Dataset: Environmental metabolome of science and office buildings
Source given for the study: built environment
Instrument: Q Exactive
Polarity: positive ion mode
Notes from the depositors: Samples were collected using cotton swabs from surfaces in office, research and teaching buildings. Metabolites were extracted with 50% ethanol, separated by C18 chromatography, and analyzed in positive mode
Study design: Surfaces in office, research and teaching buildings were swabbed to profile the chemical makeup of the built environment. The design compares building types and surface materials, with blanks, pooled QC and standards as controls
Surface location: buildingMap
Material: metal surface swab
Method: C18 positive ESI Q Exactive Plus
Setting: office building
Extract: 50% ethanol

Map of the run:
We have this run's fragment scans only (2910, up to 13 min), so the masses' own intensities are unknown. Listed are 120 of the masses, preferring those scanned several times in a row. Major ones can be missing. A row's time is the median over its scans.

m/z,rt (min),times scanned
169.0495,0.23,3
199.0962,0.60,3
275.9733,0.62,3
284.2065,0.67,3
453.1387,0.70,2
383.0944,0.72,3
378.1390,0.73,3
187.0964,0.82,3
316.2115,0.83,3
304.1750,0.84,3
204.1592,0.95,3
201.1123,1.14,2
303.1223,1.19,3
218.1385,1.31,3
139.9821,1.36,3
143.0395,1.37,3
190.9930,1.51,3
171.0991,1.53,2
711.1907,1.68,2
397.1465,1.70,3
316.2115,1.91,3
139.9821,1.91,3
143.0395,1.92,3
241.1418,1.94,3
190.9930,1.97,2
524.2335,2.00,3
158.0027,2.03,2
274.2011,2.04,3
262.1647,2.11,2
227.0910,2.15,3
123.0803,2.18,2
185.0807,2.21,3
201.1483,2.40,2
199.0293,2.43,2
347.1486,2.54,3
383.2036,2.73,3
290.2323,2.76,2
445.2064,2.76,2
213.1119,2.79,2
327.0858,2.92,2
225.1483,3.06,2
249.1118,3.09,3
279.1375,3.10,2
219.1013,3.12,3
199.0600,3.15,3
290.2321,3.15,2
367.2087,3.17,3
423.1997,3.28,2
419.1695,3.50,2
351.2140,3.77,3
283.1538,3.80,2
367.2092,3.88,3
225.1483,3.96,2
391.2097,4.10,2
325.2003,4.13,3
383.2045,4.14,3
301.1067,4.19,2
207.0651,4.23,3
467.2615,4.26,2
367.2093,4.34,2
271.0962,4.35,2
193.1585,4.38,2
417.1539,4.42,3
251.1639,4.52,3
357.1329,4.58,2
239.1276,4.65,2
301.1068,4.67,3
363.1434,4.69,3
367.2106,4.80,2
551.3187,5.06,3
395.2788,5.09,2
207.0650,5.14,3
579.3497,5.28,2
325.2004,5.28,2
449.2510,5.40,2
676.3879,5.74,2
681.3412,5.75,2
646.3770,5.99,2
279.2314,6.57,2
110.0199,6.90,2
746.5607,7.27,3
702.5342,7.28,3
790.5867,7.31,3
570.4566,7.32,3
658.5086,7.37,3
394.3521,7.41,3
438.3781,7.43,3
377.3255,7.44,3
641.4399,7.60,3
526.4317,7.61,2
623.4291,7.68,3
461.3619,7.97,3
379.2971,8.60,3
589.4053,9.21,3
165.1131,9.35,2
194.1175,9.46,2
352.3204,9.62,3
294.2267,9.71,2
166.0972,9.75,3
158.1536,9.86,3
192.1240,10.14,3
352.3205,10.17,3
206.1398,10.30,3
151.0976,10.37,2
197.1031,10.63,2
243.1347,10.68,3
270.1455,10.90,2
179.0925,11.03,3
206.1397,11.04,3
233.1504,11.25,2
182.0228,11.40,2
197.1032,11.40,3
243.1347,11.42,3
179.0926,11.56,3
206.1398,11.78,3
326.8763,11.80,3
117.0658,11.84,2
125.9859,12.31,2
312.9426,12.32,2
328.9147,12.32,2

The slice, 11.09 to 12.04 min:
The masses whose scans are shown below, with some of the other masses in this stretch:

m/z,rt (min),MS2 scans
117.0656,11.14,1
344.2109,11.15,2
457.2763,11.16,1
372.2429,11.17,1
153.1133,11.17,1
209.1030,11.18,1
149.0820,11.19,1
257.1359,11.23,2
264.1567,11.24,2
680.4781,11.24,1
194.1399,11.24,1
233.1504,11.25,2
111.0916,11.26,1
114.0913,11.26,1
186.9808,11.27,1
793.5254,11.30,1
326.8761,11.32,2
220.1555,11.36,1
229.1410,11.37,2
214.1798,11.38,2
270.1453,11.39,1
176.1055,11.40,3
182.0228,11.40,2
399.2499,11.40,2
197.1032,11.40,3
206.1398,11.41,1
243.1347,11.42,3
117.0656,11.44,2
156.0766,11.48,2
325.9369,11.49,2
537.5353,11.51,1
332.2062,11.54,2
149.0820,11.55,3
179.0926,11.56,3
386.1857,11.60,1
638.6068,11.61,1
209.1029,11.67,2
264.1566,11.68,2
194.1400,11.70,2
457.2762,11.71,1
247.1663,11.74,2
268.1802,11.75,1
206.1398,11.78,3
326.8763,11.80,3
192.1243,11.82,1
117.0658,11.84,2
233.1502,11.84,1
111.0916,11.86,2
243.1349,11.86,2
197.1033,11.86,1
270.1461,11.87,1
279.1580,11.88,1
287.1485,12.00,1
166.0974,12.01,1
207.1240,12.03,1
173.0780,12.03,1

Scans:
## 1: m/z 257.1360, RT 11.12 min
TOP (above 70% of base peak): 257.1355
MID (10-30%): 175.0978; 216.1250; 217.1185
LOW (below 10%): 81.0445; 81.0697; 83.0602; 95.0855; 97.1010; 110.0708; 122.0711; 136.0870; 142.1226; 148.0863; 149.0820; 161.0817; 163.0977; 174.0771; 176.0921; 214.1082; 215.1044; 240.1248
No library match. No confident formula. Small ions: 163.0977 C8H11N4+, 161.0817 C8H9N4+, 149.0820 C7H9N4+, 148.0863 C8H10N3+, 136.0870 C7H10N3+, 122.0711 C6H8N3+, 110.0708 C5H8N3+, 97.1010 C7H13+, 95.0855 C7H11+, 83.0602 C4H7N2+, 81.0697 C6H9+, 81.0445 C4H5N2+.

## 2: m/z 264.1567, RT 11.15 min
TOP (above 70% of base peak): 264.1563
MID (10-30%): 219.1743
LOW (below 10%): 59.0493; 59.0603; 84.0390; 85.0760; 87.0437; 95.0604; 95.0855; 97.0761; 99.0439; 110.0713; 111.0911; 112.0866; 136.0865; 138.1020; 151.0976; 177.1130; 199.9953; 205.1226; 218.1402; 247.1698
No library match. No confident formula. Small ions: 151.0976 C7H11N4+, 112.0866 C5H10N3+, 111.0911 C6H11N2+, 99.0439 C5H7O2+, 97.0761 C5H9N2+, 95.0855 C7H11+, 87.0437 C4H7O2+, 85.0760 C4H9N2+, 59.0603 C2H7N2+, 59.0493 C3H7O+.

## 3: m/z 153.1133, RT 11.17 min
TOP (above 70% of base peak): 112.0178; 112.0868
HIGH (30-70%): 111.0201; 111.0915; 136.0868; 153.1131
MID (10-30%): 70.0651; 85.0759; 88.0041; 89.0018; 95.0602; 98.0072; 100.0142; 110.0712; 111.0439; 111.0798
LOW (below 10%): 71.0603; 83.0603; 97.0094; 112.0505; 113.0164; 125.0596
The ion is C7H13N4+.

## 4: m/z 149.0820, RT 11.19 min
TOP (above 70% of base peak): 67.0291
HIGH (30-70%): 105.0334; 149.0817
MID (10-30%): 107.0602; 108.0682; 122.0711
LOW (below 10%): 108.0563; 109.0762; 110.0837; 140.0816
C7H9N4+; most likely C7H8N4 as [M+H]+. No structure assigned.
Structure candidates for C7H8N4 [M+H]+, most likely first:
  (4,6-Dimethylpyrimidin-2-yl)cyanamide, Cc1cc(C)nc(NC#N)n1 (0.09)
  (2,6-dimethylpyrimidin-4-yl)cyanamide, Cc1cc(NC#N)nc(C)n1 (0.09)
  5,7-dimethyl-[1,2,4]triazolo[1,5-a]pyrimidine, Cc1cc(C)n2ncnc2n1 (0.06)
  not listed (0.76)
Annotated peaks:
  m/z 67.0291 C3H3N2+
  m/z 107.0602 C6H7N2+
  m/z 108.0563 C5H6N3+
  m/z 108.0682 C6H8N2+•
  m/z 109.0762 C6H9N2+
  m/z 122.0711 C6H8N3+
  m/z 149.0817 C7H9N4+ precursor

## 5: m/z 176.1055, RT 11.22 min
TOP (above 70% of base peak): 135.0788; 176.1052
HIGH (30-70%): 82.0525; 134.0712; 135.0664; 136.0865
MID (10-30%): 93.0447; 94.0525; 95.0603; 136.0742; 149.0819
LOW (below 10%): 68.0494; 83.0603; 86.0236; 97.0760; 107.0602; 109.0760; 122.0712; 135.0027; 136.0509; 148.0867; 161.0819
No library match. No confident formula. Small ions: 161.0819 C8H9N4+, 149.0819 C7H9N4+, 148.0867 C8H10N3+, 136.0865 C7H10N3+, 135.0664 C6H7N4+, 134.0712 C7H8N3+, 122.0712 C6H8N3+, 109.0760 C6H9N2+, 107.0602 C6H7N2+, 68.0494 C4H6N+.

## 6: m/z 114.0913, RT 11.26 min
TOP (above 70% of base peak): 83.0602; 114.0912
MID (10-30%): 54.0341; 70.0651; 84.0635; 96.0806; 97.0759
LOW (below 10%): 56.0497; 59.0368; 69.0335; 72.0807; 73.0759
C6H12NO+; most likely C6H11NO as [M+H]+. No structure assigned.

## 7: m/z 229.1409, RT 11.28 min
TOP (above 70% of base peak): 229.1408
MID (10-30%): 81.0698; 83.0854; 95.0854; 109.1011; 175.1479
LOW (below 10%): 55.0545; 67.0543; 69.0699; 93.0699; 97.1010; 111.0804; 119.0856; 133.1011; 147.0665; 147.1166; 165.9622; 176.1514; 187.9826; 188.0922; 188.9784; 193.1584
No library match. No confident formula.

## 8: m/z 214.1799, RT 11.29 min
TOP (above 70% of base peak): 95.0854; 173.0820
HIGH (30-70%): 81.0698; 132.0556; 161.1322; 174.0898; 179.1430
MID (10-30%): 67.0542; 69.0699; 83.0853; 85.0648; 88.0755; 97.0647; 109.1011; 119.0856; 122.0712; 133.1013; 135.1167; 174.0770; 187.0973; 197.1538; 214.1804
C12H24NO2+; most likely C12H20O2 as [M+NH4]+. No structure assigned.
Annotated peaks:
  m/z 67.0542 C5H7+
  m/z 69.0699 C5H9+
  m/z 81.0698 C6H9+
  m/z 83.0853 C6H11+
  m/z 85.0648 C5H9O+
  m/z 95.0854 C7H11+
  m/z 97.0647 C6H9O+
  m/z 109.1011 C8H13+
  m/z 119.0856 C9H11+
  m/z 133.1013 C10H13+
  m/z 135.1167 C10H15+
  m/z 161.1322 C12H17+
  m/z 179.1430 C12H19O+
  m/z 197.1538 C12H21O2+
  m/z 214.1804 C12H24NO2+ precursor

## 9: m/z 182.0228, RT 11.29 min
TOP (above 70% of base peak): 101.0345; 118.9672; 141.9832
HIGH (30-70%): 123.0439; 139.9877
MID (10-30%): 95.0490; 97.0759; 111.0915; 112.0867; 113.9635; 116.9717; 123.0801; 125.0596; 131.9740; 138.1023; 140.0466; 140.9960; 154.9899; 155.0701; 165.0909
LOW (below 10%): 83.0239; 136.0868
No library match. No confident formula. Small ions: 101.0345 C3H5N2O2+.

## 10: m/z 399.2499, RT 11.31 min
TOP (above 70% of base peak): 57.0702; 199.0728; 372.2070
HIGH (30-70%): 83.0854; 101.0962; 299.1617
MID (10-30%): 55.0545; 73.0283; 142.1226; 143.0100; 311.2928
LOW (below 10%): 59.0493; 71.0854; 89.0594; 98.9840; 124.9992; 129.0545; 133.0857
C18H39O7P, seen as [M+H]+; assigned to Tri(butoxyethyl)phosphate, CCCCOCCOP(=O)(OCCOCCCC)OCCOCCCC. Likely class: Organic phosphoric acids and derivatives.
Structure candidates for C18H39O7P [M+H]+, most likely first:
  Tri(butoxyethyl)phosphate, CCCCOCCOP(=O)(OCCOCCCC)OCCOCCCC (0.94)
  not listed (0.06)
Annotated peaks:
  m/z 55.0545 C4H7+
  m/z 57.0702 C4H9+
  m/z 59.0493 C3H7O+
  m/z 71.0854 C5H11+
  m/z 73.0283 C3H5O2+
  m/z 83.0854 C6H11+
  m/z 89.0594 C4H9O2+
  m/z 98.9840 H4O4P+
  m/z 101.0962 C6H13O+
  m/z 124.9992 C2H6O4P+
  m/z 129.0545 C6H9O3+
  m/z 133.0857 C6H13O3+
  m/z 143.0100 C2H8O5P+
  m/z 199.0728 C6H16O5P+
  m/z 299.1617 C12H28O6P+

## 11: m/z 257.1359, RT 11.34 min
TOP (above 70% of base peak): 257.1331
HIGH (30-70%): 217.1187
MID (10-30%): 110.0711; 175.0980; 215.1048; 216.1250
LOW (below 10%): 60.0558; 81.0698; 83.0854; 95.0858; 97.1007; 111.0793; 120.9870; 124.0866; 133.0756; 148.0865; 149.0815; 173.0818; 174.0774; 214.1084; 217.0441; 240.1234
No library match. No confident formula. Mass differences fit C6H10O4 to 111.0793. Small ions: 148.0865 C8H10N3+, 133.0756 C8H9N2+, 124.0866 C6H10N3+, 110.0711 C5H8N3+, 97.1007 C7H13+, 95.0858 C7H11+, 83.0854 C6H11+, 81.0698 C6H9+.

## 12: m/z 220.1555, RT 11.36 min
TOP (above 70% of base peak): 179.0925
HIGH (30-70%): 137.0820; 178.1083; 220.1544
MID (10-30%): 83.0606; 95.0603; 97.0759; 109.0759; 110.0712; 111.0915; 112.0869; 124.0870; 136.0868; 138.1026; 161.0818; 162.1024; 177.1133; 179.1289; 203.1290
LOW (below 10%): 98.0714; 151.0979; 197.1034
Best ion formula, uncertain: C11H18N5+.
Annotated peaks:
  m/z 83.0606 C4H7N2+
  m/z 95.0603 C5H7N2+
  m/z 97.0759 C5H9N2+
  m/z 98.0714 C4H8N3+
  m/z 109.0759 C6H9N2+
  m/z 110.0712 C5H8N3+
  m/z 111.0915 C6H11N2+
  m/z 112.0869 C5H10N3+
  m/z 124.0870 C6H10N3+
  m/z 136.0868 C7H10N3+
  m/z 137.0820 C6H9N4+
  m/z 138.1026 C7H12N3+
  m/z 151.0979 C7H11N4+
  m/z 161.0818 C8H9N4+
  m/z 162.1024 C9H12N3+
  m/z 178.1083 C8H12N5+
  m/z 179.1289 C9H15N4+
  m/z 203.1290 C11H15N4+
  m/z 220.1544 C11H18N5+ precursor

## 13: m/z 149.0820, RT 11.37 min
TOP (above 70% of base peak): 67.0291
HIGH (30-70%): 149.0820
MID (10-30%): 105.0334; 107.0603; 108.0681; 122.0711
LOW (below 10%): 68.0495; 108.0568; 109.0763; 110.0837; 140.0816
C7H9N4+; most likely C7H8N4 as [M+H]+. No structure assigned.
Structure candidates for C7H8N4 [M+H]+, most likely first:
  (4,6-Dimethylpyrimidin-2-yl)cyanamide, Cc1cc(C)nc(NC#N)n1 (0.09)
  (2,6-dimethylpyrimidin-4-yl)cyanamide, Cc1cc(NC#N)nc(C)n1 (0.09)
  5,7-dimethyl-[1,2,4]triazolo[1,5-a]pyrimidine, Cc1cc(C)n2ncnc2n1 (0.06)
  not listed (0.76)
Annotated peaks:
  m/z 67.0291 C3H3N2+
  m/z 68.0495 C4H6N+
  m/z 107.0603 C6H7N2+
  m/z 108.0681 C6H8N2+•
  m/z 109.0763 C6H9N2+
  m/z 122.0711 C6H8N3+
  m/z 149.0820 C7H9N4+ precursor

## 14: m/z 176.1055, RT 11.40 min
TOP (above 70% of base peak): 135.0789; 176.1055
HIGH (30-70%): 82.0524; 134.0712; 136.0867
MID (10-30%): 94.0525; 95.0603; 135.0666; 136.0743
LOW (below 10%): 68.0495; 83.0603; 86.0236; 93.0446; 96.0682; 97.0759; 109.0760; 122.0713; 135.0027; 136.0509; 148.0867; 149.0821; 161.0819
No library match. No confident formula. Small ions: 161.0819 C8H9N4+, 149.0821 C7H9N4+, 148.0867 C8H10N3+, 136.0867 C7H10N3+, 135.0666 C6H7N4+, 134.0712 C7H8N3+, 122.0713 C6H8N3+, 109.0760 C6H9N2+, 68.0495 C4H6N+.

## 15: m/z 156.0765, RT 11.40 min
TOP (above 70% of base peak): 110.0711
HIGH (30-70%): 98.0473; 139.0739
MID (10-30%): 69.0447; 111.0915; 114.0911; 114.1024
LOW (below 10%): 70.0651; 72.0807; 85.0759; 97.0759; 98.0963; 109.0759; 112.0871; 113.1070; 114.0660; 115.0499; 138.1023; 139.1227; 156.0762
[M+H]+ of C6H9N3O2, probably histidine, NC(Cc1c[nH]cn1)C(=O)O.
Structure candidates for C6H9N3O2 [M+H]+, most likely first:
  histidine, NC(Cc1c[nH]cn1)C(=O)O (0.76)
  not listed (0.24)
Annotated peaks:
  m/z 69.0447 C3H5N2+
  m/z 70.0651 C4H8N+
  m/z 72.0807 C4H10N+
  m/z 85.0759 C4H9N2+
  m/z 97.0759 C5H9N2+
  m/z 110.0711 C5H8N3+ histidine immonium
  m/z 112.0871 C5H10N3+
  m/z 114.0660 C4H8N3O+
  m/z 115.0499 C4H7N2O2+
  m/z 139.0739 C6H9N3O+•
  m/z 156.0762 C6H10N3O2+ precursor

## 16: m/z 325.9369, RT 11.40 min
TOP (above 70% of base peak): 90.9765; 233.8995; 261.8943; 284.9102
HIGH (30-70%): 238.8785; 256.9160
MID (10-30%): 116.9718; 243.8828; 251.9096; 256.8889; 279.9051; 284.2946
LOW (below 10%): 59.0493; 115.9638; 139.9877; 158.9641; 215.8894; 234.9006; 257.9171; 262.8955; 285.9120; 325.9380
Likely inorganic or metal-containing ion.

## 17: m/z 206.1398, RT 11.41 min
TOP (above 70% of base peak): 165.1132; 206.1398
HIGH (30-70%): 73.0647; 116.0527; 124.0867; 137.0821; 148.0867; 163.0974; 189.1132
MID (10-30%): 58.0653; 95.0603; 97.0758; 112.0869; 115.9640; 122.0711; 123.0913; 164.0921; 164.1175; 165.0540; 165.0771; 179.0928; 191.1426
Best ion formula, uncertain: C10H16N5+.
Annotated peaks:
  m/z 58.0653 C3H8N+
  m/z 95.0603 C5H7N2+
  m/z 97.0758 C5H9N2+
  m/z 112.0869 C5H10N3+
  m/z 122.0711 C6H8N3+
  m/z 123.0913 C7H11N2+
  m/z 124.0867 C6H10N3+
  m/z 137.0821 C6H9N4+
  m/z 148.0867 C8H10N3+
  m/z 163.0974 C8H11N4+
  m/z 164.0921 C7H10N5+
  m/z 164.1175 C9H14N3+
  m/z 165.1132 C8H13N4+
  m/z 189.1132 C10H13N4+
  m/z 206.1398 C10H16N5+ precursor

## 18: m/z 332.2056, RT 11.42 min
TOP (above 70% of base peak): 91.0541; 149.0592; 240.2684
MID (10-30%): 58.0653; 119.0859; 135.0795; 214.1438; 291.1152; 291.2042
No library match. No confident formula. Small ions: 119.0859 C9H11+, 91.0541 C7H7+, 58.0653 C3H8N+.

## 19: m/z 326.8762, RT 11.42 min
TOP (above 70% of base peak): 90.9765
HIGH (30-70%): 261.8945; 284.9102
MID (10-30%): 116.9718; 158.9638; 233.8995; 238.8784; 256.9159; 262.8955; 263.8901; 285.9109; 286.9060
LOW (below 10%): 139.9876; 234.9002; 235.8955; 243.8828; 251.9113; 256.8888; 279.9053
Likely inorganic or metal-containing ion.

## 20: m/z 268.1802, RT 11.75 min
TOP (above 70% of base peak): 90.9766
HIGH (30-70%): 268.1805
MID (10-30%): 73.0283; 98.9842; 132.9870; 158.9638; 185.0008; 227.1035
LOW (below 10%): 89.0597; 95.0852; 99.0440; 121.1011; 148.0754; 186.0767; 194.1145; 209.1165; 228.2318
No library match. No confident formula. Small ions: 95.0852 C7H11+, 89.0597 C4H9O2+.

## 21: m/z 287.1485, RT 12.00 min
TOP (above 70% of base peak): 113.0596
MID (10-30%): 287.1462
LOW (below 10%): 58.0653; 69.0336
[M+H]+ of C14H22O6; a weak lead is C=C(C)C(=O)OCCOCCOCCOC(=O)C(=C)C or something close to it.
Structure candidates for C14H22O6 [M+H]+, most likely first:
  C=C(C)C(=O)OCCOCCOCCOC(=O)C(=C)C (0.40)
  not listed (0.60)
Annotated peaks:
  m/z 69.0336 C4H5O+
  m/z 113.0596 C6H9O2+
  m/z 287.1462 C14H23O6+ precursor

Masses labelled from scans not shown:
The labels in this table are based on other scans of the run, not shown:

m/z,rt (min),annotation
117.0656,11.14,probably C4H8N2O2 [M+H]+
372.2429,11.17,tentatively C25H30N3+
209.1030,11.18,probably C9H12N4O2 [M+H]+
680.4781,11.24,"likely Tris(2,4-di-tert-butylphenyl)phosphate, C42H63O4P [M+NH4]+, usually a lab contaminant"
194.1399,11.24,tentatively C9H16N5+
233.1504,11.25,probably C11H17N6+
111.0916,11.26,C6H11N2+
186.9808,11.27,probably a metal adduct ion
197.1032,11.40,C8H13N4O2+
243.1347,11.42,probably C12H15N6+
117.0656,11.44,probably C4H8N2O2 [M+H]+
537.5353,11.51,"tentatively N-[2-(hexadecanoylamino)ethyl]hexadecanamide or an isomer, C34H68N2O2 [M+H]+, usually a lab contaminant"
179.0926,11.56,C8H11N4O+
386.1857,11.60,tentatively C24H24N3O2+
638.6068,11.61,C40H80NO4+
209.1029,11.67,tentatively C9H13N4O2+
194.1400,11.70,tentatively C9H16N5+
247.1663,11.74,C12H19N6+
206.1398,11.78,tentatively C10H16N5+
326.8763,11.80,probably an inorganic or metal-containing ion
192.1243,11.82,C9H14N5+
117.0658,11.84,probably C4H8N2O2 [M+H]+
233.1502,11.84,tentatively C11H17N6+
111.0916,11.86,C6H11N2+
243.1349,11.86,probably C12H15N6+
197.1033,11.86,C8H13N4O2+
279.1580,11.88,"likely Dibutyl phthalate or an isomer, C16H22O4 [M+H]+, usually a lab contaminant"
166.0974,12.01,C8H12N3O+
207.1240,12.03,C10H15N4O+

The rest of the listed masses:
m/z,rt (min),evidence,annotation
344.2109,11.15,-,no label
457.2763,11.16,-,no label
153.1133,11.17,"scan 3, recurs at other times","probably C7H13N4+ (perhaps background, or a peak's tail)"
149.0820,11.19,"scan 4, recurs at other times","probably C7H8N4 [M+H]+ (perhaps background, or a peak's tail)"
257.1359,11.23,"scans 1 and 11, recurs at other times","no label (perhaps background, or a peak's tail)"
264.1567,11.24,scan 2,no label
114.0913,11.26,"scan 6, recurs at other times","probably C6H11NO [M+H]+ (perhaps background, or a peak's tail)"
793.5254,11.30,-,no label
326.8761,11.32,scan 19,probably an inorganic or metal-containing ion
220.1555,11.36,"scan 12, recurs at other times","tentatively C11H18N5+ (perhaps background, or a peak's tail)"
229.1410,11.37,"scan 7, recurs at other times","no label (perhaps background, or a peak's tail)"
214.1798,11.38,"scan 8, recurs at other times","probably C12H20O2 [M+NH4]+ (perhaps background, or a peak's tail)"
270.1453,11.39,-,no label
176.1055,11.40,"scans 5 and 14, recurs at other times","no label (perhaps background, or a peak's tail)"
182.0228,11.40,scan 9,no label
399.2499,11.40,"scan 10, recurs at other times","Tri(butoxyethyl)phosphate, C18H39O7P [M+H]+, usually a lab contaminant (perhaps background, or a peak's tail)"
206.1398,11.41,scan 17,tentatively C10H16N5+
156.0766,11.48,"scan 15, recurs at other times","likely histidine, C6H9N3O2 [M+H]+ (perhaps background, or a peak's tail)"
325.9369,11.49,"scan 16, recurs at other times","probably an inorganic or metal-containing ion (perhaps background, or a peak's tail)"
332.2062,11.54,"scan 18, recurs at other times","no label (perhaps background, or a peak's tail)"
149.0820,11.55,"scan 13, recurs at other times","probably C7H8N4 [M+H]+ (perhaps background, or a peak's tail)"
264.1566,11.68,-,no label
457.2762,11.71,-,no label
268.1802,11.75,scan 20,no label
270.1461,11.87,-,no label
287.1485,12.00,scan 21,"tentatively C=C(C)C(=O)OCCOCCOCCOC(=O)C(=C)C or an isomer, C14H22O6 [M+H]+, usually a lab contaminant"
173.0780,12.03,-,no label